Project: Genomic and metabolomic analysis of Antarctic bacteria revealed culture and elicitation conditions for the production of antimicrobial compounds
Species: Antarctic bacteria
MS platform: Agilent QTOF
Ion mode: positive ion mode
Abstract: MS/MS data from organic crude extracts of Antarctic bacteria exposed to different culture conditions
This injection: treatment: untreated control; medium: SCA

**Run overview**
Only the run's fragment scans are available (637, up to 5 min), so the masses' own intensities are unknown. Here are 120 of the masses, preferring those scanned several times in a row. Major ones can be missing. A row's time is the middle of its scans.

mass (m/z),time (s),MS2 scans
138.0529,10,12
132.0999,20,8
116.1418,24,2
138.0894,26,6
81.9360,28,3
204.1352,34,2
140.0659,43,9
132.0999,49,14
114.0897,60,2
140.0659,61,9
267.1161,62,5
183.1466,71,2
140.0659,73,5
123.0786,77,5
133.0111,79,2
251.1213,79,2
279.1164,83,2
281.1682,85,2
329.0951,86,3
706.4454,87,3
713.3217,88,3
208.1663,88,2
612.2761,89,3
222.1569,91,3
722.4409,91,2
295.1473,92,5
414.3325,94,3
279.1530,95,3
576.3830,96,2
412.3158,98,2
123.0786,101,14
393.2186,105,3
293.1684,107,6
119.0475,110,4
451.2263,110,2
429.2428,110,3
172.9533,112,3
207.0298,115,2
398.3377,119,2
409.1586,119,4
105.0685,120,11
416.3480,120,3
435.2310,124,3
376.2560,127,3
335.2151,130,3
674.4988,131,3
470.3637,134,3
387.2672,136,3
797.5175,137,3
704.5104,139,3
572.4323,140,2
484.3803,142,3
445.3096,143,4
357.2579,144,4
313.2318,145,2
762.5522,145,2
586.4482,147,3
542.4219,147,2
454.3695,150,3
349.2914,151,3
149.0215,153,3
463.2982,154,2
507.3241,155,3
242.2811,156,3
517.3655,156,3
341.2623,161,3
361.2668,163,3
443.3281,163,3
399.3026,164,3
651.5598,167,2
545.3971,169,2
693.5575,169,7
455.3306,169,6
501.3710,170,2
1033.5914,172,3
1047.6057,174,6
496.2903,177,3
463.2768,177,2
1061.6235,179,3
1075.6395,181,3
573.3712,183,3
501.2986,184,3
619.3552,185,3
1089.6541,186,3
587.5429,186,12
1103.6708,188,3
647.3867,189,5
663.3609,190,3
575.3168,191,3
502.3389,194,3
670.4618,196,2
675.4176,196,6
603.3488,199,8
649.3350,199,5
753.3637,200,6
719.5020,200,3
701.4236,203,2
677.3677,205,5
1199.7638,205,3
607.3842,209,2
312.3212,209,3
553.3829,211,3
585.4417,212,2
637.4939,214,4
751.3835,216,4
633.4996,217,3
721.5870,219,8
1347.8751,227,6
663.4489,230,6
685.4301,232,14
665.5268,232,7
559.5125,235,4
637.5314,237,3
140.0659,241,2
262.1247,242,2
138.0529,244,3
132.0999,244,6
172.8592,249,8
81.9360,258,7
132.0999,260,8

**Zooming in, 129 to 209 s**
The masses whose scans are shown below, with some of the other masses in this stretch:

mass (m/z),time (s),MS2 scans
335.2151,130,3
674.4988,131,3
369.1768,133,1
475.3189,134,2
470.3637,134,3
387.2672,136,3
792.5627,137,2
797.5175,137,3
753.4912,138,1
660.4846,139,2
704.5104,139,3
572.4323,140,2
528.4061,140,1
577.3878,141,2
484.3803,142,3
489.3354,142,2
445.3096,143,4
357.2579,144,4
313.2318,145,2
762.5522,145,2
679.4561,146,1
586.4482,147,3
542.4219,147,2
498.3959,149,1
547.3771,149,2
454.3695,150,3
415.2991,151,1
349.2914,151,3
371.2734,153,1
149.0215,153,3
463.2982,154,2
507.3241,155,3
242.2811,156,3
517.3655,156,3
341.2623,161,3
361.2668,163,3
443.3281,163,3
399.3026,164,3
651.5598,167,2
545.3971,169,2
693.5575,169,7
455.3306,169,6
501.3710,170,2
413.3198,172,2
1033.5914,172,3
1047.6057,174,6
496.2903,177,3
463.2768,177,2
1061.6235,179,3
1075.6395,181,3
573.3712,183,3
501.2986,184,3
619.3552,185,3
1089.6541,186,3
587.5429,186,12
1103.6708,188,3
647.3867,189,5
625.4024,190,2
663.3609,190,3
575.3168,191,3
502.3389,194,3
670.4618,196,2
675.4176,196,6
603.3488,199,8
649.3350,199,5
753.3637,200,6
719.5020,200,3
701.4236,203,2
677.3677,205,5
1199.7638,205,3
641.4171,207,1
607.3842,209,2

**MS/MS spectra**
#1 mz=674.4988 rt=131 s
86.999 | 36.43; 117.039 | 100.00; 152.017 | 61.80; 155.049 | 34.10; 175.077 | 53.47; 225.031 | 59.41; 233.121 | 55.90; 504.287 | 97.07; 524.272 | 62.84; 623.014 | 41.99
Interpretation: Best ion formula, uncertain: C33H72NO12+. This scan alone may not settle the call.

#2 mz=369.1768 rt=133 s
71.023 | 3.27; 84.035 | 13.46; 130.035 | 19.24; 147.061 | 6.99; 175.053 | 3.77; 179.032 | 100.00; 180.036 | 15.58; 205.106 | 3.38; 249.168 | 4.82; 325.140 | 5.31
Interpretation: Ion C21H25N2O4+, likely [M+H]+ of C21H24N2O4; structure open. Class: Fluorenes. This scan alone may not settle the call.
Fragment ions: m/z 179.032 C9H7O4+ | m/z 325.140 C20H21O4+ (CH4N2 lost)
Candidates for C21H24N2O4 [M+H]+, with the chance of each: Fmoc-Lys-OH, NCCCCC(NC(=O)OCC1c2ccccc2-c2ccccc21)C(=O)O: 0.29 | NC(CCCCNC(=O)OCC1c2ccccc2-c2ccccc21)C(=O)O: 0.12 | something else: 0.59

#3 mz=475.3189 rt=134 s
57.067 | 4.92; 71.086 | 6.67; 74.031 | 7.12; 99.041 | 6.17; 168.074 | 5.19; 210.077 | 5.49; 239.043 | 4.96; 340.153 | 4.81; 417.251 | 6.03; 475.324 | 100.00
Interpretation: Composition C23H48NaO8+; not identified further. This ion alone may not settle the call.

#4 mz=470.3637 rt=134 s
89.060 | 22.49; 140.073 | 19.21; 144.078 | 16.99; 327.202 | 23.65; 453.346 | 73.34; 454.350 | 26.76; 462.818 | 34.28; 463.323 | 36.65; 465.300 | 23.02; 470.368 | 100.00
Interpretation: Best ion formula, uncertain: C23H52NO8+. This scan alone may not settle the call.

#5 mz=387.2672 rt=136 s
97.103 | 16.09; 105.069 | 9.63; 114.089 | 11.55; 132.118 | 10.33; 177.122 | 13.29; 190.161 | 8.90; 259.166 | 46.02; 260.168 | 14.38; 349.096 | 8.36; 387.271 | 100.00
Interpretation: Best ion formula, uncertain: C19H40NaO6+. This ion alone may not settle the call.

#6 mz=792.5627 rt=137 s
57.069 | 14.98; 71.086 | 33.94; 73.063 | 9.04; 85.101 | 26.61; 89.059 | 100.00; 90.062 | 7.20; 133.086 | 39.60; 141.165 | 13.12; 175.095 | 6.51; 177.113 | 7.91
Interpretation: [M+NH4]+ of C38H78O15; a weak lead is CCCCCCCCCCOCCOCCOCCOCCOCCOCCOCCOCCOCCOCCOCCOCCOCCOCCO or something close to it. Class: Organooxygen compounds.
Fragment ions: m/z 57.069 C4H9+ | m/z 71.086 C5H11+ | m/z 85.101 C6H13+ | m/z 89.059 C4H9O2+ | m/z 133.086 C6H13O3+ | m/z 141.165 C10H21+ | m/z 175.095 C8H15O4+ | m/z 177.113 C8H17O4+

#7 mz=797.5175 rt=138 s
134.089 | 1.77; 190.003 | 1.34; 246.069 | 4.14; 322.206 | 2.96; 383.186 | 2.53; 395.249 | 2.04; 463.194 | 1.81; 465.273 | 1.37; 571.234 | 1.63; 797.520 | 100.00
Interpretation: Comes out with scan 6, and the two masses fit one molecule, C38H78O15, as [M+NH4]+ there and [M+Na]+ here. The ion is then C38H78NaO15+.

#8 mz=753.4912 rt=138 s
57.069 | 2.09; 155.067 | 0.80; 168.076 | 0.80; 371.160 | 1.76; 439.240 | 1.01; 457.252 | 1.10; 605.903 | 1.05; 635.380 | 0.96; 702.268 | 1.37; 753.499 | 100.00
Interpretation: Best ion formula, uncertain: C36H74NaO14+. This ion alone may not settle the call.

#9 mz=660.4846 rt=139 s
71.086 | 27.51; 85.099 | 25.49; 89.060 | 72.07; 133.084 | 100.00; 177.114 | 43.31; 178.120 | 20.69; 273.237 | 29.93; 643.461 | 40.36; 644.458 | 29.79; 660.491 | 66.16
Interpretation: Composition C32H70NO12+; not identified further. Class: Organooxygen compounds. This scan alone may not settle the call.
Fragment ions: m/z 71.086 C5H11+ | m/z 89.060 C4H9O2+ | m/z 133.084 C6H13O3+ | m/z 643.461 C32H67O12+ (NH3 lost) | m/z 644.458 C31H66NO12+ (CH4 lost) | m/z 660.491 C32H70NO12+ (precursor)

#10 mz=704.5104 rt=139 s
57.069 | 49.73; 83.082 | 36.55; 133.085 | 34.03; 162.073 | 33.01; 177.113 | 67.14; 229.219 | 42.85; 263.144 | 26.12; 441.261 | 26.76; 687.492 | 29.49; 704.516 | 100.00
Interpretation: Best ion formula, uncertain: C34H74NO13+. This scan alone may not settle the call.
Fragment ions: m/z 57.069 C4H9+ | m/z 133.085 C6H13O3+ | m/z 177.113 C8H17O4+ | m/z 263.144 C19H19O+ | m/z 687.492 C34H71O13+ (NH3 lost) | m/z 704.516 C34H74NO13+ (precursor)

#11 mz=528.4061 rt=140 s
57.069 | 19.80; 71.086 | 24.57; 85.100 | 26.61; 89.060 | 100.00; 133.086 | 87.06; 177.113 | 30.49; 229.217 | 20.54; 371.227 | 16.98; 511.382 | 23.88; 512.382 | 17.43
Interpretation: [M+NH4]+ of C26H54O9; a weak lead is CCCCCCCCCCOCCOCCOCCOCCOCCOCCOCCOCCO or something close to it. Class: Organooxygen compounds.
Fragment ions: m/z 57.069 C4H9+ | m/z 71.086 C5H11+ | m/z 85.100 C6H13+ | m/z 89.060 C4H9O2+ | m/z 133.086 C6H13O3+ | m/z 177.113 C8H17O4+ | m/z 229.217 C14H29O2+ | m/z 371.227 C16H35O9+ | m/z 511.382 C26H55O9+ (NH3 lost) | m/z 512.382 C25H54NO9+ (CH4 lost)

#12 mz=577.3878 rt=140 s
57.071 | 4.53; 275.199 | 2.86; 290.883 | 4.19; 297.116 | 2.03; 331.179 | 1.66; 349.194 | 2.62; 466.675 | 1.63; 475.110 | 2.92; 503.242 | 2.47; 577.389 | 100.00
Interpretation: Composition C28H58NaO10+; not identified further. This ion alone may not settle the call.

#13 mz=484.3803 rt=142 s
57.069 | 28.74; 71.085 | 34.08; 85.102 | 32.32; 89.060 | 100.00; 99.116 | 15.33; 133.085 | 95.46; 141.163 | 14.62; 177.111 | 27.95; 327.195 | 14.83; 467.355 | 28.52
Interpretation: [M+NH4]+ of C24H50O8; a weak lead is CCCCCCCCCCOCCOCCOCCOCCOCCOCCOCCO or something close to it. Class: Organooxygen compounds.
Fragment ions: m/z 57.069 C4H9+ | m/z 71.085 C5H11+ | m/z 85.102 C6H13+ | m/z 89.060 C4H9O2+ | m/z 99.116 C7H15+ | m/z 133.085 C6H13O3+ | m/z 141.163 C10H21+ | m/z 177.111 C8H17O4+ | m/z 467.355 C24H51O8+ (NH3 lost)

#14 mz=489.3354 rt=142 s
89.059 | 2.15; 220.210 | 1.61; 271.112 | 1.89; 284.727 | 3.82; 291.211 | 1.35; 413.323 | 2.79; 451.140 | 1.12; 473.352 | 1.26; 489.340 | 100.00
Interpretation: Elutes with scan 13, and together they fit one molecule, C24H50O8, as [M+NH4]+ there and [M+Na]+ here. That would make the ion C24H50NaO8+.

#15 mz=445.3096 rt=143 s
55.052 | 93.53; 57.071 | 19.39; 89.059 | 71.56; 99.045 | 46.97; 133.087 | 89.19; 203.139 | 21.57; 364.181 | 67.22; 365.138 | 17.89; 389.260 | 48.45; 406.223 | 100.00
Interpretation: Small ions: 89.059 C4H9O2+, 57.071 C4H9+, 55.052 C4H7+. Often a marker: 89.059 (polyethylene glycol unit); isomers are possible. Formula: undetermined. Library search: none.

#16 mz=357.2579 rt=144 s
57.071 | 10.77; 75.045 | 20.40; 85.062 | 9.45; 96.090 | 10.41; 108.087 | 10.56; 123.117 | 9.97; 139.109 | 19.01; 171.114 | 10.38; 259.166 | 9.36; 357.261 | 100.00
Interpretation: [M+Na]+ of C18H38O5; a weak lead is 2-[2-[2-(2-decoxyethoxy)ethoxy]ethoxy]ethanol, CCCCCCCCCCOCCOCCOCCOCCO or something close to it. Class: Organooxygen compounds. This ion alone may not settle the call.
Fragment ions: m/z 57.071 C4H9+ | m/z 75.045 C3H7O2+ | m/z 123.117 C9H15+ | m/z 139.109 C7H16NaO+ | m/z 357.261 C18H38NaO5+ (precursor)

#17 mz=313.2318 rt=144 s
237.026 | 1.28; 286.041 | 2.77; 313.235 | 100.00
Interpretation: Composition C16H34NaO4+; not identified further. This ion alone may not settle the call.

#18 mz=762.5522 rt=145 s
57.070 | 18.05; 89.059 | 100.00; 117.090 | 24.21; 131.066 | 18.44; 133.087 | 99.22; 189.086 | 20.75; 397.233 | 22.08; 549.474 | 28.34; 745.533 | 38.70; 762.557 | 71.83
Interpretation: Best ion formula, uncertain: C37H80NO14+. This scan alone may not settle the call.
Fragment ions: m/z 57.070 C4H9+ | m/z 89.059 C4H9O2+ | m/z 117.090 C6H13O2+ | m/z 397.233 C25H33O4+ | m/z 549.474 C31H65O7+ | m/z 745.533 C37H77O14+ (NH3 lost) | m/z 762.557 C37H80NO14+ (precursor)

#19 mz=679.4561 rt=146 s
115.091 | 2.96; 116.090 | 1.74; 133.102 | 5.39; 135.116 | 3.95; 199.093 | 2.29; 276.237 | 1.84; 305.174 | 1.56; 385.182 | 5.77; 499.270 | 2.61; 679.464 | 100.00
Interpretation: Best ion formula, uncertain: C33H68NaO12+. This ion alone may not settle the call.

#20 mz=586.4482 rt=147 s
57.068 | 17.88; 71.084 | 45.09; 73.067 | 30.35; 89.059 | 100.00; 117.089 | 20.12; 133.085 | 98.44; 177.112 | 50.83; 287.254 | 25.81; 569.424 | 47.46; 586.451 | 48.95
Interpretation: [M+NH4]+ of C29H60O10; a weak lead is CCCCCCCCCCCOCCOCCOCCOCCOCCOCCOCCOCCOCCO or something close to it. Class: Organooxygen compounds.
Fragment ions: m/z 71.084 C5H11+ | m/z 89.059 C4H9O2+ | m/z 117.089 C6H13O2+ | m/z 133.085 C6H13O3+ | m/z 177.112 C8H17O4+ | m/z 569.424 C29H61O10+ (NH3 lost) | m/z 586.451 C29H64NO10+ (precursor)

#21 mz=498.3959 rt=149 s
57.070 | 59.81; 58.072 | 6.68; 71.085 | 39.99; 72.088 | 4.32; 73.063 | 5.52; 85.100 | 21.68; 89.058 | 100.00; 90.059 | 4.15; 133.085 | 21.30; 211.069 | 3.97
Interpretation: Composition C25H56NO8+; not identified further. Class: Organooxygen compounds.
Fragment ions: m/z 57.070 C4H9+ | m/z 71.085 C5H11+ | m/z 73.063 C4H9O+ | m/z 85.100 C6H13+ | m/z 133.085 C6H13O3+

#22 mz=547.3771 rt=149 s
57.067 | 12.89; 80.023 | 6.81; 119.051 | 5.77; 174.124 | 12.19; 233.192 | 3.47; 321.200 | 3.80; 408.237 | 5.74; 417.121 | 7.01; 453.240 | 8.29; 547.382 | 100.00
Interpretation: Best ion formula, uncertain: C27H56NaO9+. This ion alone may not settle the call.

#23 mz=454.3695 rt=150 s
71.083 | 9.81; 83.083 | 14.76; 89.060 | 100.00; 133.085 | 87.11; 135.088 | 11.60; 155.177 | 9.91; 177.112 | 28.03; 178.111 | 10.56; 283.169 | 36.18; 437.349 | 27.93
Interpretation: [M+NH4]+ of C23H48O7; a weak lead is CCCCCCCCCCCOCCOCCOCCOCCOCCOCCO or something close to it. Class: Organooxygen compounds.
Fragment ions: m/z 89.060 C4H9O2+ | m/z 133.085 C6H13O3+ | m/z 155.177 C11H23+ | m/z 177.112 C8H17O4+ | m/z 437.349 C23H49O7+ (NH3 lost)

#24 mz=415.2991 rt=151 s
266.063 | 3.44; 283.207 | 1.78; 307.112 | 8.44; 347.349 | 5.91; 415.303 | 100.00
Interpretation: Composition C21H44NaO6+; not identified further. This ion alone may not settle the call.

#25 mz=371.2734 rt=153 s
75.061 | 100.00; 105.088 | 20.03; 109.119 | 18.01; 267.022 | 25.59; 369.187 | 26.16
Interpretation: Composition C19H40NaO5+; not identified further. This ion alone may not settle the call.

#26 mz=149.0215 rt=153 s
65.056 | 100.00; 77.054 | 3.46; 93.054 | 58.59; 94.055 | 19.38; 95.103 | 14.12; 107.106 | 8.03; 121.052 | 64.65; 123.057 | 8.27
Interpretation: Best ion formula, uncertain: C8H5O3+. This scan alone may not settle the call. Much of the strong signal is not assigned to this ion.

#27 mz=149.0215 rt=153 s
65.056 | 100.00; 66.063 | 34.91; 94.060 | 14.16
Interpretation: Best ion formula, uncertain: C8H5O3+. This scan alone may not settle the call. Much of the strong signal is not assigned to this ion.

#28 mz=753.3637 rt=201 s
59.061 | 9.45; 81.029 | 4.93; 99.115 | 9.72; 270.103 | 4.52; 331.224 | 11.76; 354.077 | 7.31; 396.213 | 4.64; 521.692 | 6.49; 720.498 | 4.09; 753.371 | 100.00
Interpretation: Small ions: 99.115 C7H15+, 59.061 C2H7N2+. Formula: undetermined. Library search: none.

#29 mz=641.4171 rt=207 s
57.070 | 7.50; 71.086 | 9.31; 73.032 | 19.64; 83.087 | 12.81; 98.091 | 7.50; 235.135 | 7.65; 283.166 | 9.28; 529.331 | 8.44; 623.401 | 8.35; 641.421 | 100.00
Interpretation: Small ions: 71.086 C5H11+, 57.070 C4H9+. Formula: undetermined. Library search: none.

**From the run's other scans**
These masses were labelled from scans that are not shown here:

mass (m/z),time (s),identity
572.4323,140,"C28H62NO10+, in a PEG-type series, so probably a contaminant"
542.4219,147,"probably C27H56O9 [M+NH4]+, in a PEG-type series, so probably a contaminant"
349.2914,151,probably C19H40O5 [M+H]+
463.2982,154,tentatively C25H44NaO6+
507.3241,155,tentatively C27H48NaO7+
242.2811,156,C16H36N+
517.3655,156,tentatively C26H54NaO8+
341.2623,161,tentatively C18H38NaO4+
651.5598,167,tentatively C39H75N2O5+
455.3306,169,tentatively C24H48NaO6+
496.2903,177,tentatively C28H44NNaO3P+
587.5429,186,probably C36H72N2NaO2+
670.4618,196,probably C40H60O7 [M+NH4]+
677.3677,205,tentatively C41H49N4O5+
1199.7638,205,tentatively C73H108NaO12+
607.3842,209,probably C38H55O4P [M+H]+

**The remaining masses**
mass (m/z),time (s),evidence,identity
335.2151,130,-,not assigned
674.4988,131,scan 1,tentatively C33H72NO12+
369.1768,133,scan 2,probably C21H24N2O4 [M+H]+
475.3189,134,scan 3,probably C23H48NaO8+
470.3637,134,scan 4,tentatively C23H52NO8+
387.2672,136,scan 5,tentatively C19H40NaO6+
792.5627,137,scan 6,"tentatively CCCCCCCCCCOCCOCCOCCOCCOCCOCCOCCOCCOCCOCCOCCOCCOCCOCCO or an isomer, C38H78O15 [M+NH4]+, usually a lab contaminant"
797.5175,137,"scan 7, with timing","probably [M+Na]+ of the molecule that gives 792.5627 (C38H78O15), usually a lab contaminant"
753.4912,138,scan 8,tentatively C36H74NaO14+
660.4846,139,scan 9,"probably C32H70NO12+, in a PEG-type series, so probably a contaminant"
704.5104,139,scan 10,"tentatively C34H74NO13+, in a PEG-type series, so probably a contaminant"
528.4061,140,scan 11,"tentatively CCCCCCCCCCOCCOCCOCCOCCOCCOCCOCCOCCO or an isomer, C26H54O9 [M+NH4]+, usually a lab contaminant"
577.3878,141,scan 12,probably C28H58NaO10+
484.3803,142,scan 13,"tentatively CCCCCCCCCCOCCOCCOCCOCCOCCOCCOCCO or an isomer, C24H50O8 [M+NH4]+, usually a lab contaminant"
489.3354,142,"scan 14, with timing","probably [M+Na]+ of the molecule that gives 484.3803 (tentatively CCCCCCCCCCOCCOCCOCCOCCOCCOCCOCCO or an isomer), usually a lab contaminant"
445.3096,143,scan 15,not assigned
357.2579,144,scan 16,"tentatively 2-[2-[2-(2-decoxyethoxy)ethoxy]ethoxy]ethanol or an isomer, C18H38O5 [M+Na]+, usually a lab contaminant"
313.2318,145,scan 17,probably C16H34NaO4+
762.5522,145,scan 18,tentatively C37H80NO14+
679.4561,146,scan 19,tentatively C33H68NaO12+
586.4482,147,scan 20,"tentatively CCCCCCCCCCCOCCOCCOCCOCCOCCOCCOCCOCCOCCO or an isomer, C29H60O10 [M+NH4]+, usually a lab contaminant"
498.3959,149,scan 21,"C25H56NO8+, in a PEG-type series, so probably a contaminant"
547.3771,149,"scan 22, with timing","probably [M+Na]+ of the molecule that gives 542.4219 (C27H56O9), in a PEG-type series, so probably a contaminant"
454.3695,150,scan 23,"tentatively CCCCCCCCCCCOCCOCCOCCOCCOCCOCCO or an isomer, C23H48O7 [M+NH4]+, usually a lab contaminant"
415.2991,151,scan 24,probably C21H44NaO6+
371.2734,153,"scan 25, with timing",probably [M+Na]+ of the molecule that gives 349.2914 (C19H40O5)
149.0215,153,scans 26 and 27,tentatively C8H5O3+ (the spectrum may be mixed)
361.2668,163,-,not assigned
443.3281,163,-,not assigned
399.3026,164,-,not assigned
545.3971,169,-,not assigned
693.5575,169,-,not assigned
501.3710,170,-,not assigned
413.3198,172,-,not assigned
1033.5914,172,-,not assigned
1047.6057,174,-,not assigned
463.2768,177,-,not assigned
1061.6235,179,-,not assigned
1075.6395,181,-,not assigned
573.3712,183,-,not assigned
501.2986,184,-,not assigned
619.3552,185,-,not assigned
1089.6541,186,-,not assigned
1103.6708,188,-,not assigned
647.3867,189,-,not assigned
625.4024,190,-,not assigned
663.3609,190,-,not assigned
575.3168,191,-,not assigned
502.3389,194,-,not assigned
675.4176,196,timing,probably [M+Na]+ of the molecule that gives 670.4618 (C40H60O7)
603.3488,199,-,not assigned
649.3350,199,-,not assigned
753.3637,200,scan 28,not assigned
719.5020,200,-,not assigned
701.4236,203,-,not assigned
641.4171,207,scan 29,not assigned

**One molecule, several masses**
- At 137 s, 2 masses probably come from one molecule, tentatively CCCCCCCCCCOCCOCCOCCOCCOCCOCCOCCOCCOCCOCCOCCOCCOCCOCCO or an isomer (C38H78O15), usually a lab contaminant: 792.5627 [M+NH4]+ and 797.5175 [M+Na]+.
- At 142 s, 2 masses probably come from one molecule, tentatively CCCCCCCCCCOCCOCCOCCOCCOCCOCCOCCO or an isomer (C24H50O8), usually a lab contaminant: 484.3803 [M+NH4]+ and 489.3354 [M+Na]+.
- At 147 s, 2 masses probably come from one molecule, C27H56O9, in a PEG-type series, so probably a contaminant: 542.4219 [M+NH4]+ and 547.3771 [M+Na]+.
- At 151 s, 2 masses probably come from one molecule, C19H40O5: 349.2914 [M+H]+ and 371.2734 [M+Na]+.
- At 196 s, 2 masses probably come from one molecule, C40H60O7: 670.4618 [M+NH4]+ and 675.4176 [M+Na]+.